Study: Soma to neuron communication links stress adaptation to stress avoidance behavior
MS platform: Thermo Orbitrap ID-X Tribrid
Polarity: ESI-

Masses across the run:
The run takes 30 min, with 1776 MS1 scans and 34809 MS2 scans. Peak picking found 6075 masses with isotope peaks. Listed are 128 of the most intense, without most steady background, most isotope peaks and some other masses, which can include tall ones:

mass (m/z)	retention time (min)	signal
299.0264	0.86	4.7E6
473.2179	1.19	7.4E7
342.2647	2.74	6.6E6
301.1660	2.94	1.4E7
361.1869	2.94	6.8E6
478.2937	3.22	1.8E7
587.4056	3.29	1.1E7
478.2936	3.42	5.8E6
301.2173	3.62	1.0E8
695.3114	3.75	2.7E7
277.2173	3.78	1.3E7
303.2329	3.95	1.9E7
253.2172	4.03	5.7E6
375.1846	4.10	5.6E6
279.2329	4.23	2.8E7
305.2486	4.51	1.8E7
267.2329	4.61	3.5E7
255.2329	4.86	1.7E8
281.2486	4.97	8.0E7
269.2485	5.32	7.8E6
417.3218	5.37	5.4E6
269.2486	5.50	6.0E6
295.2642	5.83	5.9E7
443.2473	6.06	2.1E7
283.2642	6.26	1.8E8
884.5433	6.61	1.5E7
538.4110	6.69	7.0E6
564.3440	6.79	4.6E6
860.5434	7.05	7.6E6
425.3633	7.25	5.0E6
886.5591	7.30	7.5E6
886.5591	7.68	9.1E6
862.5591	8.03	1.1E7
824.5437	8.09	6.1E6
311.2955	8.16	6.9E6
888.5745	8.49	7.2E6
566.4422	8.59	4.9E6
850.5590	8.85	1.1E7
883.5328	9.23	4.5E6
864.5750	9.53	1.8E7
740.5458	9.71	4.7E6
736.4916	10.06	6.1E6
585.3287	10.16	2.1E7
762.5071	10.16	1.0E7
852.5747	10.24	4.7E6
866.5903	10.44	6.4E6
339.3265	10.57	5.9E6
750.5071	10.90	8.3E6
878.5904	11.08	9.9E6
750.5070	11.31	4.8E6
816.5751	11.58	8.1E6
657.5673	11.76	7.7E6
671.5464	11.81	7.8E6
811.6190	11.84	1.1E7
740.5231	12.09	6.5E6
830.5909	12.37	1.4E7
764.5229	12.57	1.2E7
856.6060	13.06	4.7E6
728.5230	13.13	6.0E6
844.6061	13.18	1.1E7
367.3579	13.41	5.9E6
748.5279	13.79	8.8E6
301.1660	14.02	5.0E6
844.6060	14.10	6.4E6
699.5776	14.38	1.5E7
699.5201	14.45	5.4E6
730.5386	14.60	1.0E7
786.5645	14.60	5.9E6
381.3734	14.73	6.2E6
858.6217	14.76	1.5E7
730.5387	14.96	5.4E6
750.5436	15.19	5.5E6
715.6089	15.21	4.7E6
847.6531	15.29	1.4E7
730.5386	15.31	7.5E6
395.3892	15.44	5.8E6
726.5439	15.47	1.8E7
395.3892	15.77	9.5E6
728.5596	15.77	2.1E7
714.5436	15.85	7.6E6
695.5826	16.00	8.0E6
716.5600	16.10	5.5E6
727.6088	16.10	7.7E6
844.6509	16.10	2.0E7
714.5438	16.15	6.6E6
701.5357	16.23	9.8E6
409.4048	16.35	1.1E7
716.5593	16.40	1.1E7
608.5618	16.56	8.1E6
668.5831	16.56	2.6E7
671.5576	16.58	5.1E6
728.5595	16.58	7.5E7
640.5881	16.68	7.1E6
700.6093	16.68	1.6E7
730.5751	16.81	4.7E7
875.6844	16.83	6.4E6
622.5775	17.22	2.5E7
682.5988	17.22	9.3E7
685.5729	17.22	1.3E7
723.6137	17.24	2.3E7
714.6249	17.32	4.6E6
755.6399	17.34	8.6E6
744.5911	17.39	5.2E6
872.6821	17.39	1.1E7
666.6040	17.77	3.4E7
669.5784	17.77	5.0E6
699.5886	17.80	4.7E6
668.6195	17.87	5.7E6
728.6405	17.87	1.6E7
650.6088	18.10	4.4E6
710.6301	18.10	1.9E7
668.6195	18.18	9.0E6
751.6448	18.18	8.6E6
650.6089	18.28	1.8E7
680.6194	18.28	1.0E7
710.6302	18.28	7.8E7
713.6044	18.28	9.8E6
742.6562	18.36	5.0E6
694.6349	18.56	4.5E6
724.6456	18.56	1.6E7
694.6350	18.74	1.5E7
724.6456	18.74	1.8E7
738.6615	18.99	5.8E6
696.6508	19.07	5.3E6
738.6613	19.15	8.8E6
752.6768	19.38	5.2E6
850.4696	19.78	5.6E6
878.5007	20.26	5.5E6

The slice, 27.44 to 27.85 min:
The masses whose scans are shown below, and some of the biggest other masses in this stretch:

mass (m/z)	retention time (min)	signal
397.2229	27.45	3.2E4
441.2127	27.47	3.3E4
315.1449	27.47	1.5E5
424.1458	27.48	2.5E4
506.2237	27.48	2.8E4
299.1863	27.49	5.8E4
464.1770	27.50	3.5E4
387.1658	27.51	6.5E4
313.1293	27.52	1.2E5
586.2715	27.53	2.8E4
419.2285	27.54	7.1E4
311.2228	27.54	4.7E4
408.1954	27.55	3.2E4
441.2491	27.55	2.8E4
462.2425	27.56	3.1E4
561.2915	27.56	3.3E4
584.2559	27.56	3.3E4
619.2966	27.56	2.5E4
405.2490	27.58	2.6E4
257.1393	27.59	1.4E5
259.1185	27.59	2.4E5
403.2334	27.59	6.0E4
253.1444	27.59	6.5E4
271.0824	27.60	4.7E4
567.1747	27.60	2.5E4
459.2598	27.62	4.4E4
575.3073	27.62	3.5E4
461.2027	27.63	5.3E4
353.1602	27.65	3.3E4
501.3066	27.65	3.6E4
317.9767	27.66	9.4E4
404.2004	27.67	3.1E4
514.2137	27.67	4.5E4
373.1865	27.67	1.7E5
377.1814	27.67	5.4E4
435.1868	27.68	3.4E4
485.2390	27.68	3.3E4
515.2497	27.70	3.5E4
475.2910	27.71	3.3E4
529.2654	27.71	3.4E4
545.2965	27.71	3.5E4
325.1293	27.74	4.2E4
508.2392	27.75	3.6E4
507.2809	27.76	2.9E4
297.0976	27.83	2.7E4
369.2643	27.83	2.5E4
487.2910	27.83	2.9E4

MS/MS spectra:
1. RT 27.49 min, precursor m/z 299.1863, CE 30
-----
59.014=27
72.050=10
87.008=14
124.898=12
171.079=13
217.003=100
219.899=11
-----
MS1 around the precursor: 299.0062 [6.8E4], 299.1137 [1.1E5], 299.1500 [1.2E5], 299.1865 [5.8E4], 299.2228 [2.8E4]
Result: Ion formula probably C16H27O5-. This ion alone may not settle the call. Much of the strong signal is not assigned to this ion. The spectrum may be mixed.

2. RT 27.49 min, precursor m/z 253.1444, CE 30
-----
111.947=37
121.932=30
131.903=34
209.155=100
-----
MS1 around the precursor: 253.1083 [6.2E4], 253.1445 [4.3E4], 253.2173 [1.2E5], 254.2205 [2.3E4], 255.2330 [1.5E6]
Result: Mass differences fit CO2 to 209.155. Ion formula probably C14H21O4-. The spectrum may be mixed.

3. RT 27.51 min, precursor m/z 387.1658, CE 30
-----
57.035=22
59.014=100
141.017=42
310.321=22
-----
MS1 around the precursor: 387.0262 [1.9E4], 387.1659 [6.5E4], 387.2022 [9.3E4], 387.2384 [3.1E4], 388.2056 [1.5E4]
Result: Fragments: 59.014 C2H3O2-, 57.035 C3H5O-. Ion formula probably C18H27O9-. The spectrum may be mixed.

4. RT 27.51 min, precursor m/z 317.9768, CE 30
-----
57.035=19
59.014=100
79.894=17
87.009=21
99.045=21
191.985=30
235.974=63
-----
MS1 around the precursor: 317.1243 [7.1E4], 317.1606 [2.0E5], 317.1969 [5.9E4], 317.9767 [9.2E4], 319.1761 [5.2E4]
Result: No confident formula. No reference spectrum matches. The spectrum may be mixed.

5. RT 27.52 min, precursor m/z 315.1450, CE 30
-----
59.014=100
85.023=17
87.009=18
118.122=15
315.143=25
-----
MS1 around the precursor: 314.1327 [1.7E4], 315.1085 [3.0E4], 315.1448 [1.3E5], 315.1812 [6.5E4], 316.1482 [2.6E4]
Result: Ion formula probably C15H23O7-. A better scan would help confirm this.

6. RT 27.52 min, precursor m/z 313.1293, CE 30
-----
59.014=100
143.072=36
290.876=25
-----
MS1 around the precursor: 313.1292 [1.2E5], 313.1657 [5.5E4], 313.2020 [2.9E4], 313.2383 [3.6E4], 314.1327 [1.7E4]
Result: Ion formula probably C15H21O7-. A better scan would help confirm this. The spectrum may be mixed.

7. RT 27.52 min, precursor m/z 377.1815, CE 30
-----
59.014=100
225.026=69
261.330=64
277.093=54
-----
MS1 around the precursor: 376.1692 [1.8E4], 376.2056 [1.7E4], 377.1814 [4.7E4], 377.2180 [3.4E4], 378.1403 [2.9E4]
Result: Peaks explained: 277.093 C11H17O8-, 225.026 C6H9O9-, 59.014 C2H3O2-. Ion formula probably C17H29O9-. The spectrum may be mixed.

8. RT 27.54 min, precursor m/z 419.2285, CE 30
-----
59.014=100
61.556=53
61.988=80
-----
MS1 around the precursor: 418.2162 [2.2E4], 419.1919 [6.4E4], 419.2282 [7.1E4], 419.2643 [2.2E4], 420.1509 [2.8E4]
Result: Ion formula probably C20H35O9-. This ion alone may not settle the call. Much of the strong signal is not assigned to this ion. The spectrum may be mixed.

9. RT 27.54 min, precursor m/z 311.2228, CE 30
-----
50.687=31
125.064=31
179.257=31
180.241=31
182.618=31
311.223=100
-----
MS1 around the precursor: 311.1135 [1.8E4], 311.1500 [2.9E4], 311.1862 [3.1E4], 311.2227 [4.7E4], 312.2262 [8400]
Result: Ion formula probably C18H31O4-. A better scan would help confirm this. Much of the strong signal is not assigned to this ion. The spectrum may be mixed.

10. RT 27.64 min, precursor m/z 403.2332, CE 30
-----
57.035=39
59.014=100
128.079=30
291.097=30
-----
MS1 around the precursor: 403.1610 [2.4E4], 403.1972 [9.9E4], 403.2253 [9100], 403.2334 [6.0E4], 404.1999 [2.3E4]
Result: Peaks explained: 59.014 C2H3O2-, 57.035 C3H5O-. Ion formula C20H35O8-; adduct and structure open.

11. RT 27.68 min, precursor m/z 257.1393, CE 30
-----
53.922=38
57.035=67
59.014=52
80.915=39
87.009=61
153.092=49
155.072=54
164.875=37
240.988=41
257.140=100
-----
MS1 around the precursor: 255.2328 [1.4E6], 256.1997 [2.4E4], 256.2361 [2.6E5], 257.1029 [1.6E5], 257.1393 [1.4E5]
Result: Fragment formulas: 155.072 C8H11O3-, 87.009 C3H3O3-, 59.014 C2H3O2-, 57.035 C3H5O-. Ion formula C13H21O5-; adduct and structure open.

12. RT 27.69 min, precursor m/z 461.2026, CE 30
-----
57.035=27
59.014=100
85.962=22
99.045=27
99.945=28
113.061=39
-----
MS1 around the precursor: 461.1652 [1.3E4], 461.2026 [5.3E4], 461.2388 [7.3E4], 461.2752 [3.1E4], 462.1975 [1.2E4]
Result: Fragment formulas: 113.061 C6H9O2-, 99.045 C5H7O2-, 59.014 C2H3O2-, 57.035 C3H5O-. Ion formula C21H33O11-; adduct and structure open.

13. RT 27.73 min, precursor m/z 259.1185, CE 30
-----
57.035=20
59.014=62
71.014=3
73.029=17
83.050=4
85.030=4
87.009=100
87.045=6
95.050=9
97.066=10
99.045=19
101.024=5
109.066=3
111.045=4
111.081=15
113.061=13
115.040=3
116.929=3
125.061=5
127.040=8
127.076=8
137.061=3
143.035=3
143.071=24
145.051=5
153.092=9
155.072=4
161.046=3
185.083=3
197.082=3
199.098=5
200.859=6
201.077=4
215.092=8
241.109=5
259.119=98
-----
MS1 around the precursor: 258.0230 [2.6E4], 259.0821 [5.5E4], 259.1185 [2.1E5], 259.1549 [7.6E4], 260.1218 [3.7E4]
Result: Assigned ions: 87.009 C3H3O3-, 59.014 C2H3O2-. Ion formula C12H19O6-; adduct and structure open.

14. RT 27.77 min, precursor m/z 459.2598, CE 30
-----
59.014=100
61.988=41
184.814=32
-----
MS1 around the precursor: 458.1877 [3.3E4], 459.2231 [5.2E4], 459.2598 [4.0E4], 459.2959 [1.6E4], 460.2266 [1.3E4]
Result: Ion formula probably C23H39O9-. A better scan would help confirm this. The spectrum may be mixed.

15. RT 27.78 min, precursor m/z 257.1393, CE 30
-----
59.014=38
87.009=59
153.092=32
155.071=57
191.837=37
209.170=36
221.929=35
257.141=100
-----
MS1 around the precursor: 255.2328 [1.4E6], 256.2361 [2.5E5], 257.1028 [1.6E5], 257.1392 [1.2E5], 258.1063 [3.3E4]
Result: Assigned ions: 155.071 C8H11O3-, 153.092 C9H13O2-, 87.009 C3H3O3-, 59.014 C2H3O2-. Ion formula C13H21O5-; adduct and structure open.

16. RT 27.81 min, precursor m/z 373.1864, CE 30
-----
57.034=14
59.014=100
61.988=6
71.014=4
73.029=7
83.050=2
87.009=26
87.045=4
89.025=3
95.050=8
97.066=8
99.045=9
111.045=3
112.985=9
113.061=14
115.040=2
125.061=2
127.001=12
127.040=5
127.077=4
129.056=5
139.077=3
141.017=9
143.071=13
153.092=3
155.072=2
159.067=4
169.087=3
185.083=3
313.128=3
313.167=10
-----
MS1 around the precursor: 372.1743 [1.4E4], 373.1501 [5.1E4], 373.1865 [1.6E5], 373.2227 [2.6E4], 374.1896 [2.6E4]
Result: Fragments: 113.061 C6H9O2-, 87.009 C3H3O3-, 59.014 C2H3O2-, 57.034 C3H5O-. Ion formula C18H29O8-; adduct and structure open.

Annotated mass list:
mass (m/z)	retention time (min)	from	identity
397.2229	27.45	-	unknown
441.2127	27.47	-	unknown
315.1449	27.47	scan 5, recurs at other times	tentatively C15H23O7- (perhaps background, or a peak's tail)
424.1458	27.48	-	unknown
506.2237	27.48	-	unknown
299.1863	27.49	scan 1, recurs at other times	tentatively C16H27O5- (the spectrum may be mixed) (perhaps background, or a peak's tail)
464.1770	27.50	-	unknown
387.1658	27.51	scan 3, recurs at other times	tentatively C18H27O9- (the spectrum may be mixed) (perhaps background, or a peak's tail)
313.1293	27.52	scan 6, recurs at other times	tentatively C15H21O7- (the spectrum may be mixed) (perhaps background, or a peak's tail)
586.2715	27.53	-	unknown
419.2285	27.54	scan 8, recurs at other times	tentatively C20H35O9- (the spectrum may be mixed) (perhaps background, or a peak's tail)
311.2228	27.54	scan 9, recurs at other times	tentatively C18H31O4- (the spectrum may be mixed) (perhaps background, or a peak's tail)
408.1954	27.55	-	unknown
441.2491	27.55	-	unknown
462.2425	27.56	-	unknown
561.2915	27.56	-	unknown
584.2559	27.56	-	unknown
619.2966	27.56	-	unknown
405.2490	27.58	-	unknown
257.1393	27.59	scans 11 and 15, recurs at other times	C13H21O5- (perhaps background, or a peak's tail)
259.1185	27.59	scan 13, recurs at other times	C12H19O6- (perhaps background, or a peak's tail)
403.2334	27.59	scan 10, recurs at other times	C20H35O8- (perhaps background, or a peak's tail)
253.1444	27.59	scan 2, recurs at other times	tentatively C14H21O4- (the spectrum may be mixed) (perhaps background, or a peak's tail)
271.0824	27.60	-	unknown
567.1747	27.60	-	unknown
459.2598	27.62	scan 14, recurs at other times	tentatively C23H39O9- (the spectrum may be mixed) (perhaps background, or a peak's tail)
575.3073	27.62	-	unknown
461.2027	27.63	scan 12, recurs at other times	C21H33O11- (perhaps background, or a peak's tail)
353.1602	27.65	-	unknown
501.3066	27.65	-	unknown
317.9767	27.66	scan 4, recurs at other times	unknown (perhaps background, or a peak's tail)
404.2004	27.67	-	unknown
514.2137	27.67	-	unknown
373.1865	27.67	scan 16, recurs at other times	C18H29O8- (perhaps background, or a peak's tail)
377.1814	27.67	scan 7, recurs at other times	tentatively C17H29O9- (the spectrum may be mixed) (perhaps background, or a peak's tail)
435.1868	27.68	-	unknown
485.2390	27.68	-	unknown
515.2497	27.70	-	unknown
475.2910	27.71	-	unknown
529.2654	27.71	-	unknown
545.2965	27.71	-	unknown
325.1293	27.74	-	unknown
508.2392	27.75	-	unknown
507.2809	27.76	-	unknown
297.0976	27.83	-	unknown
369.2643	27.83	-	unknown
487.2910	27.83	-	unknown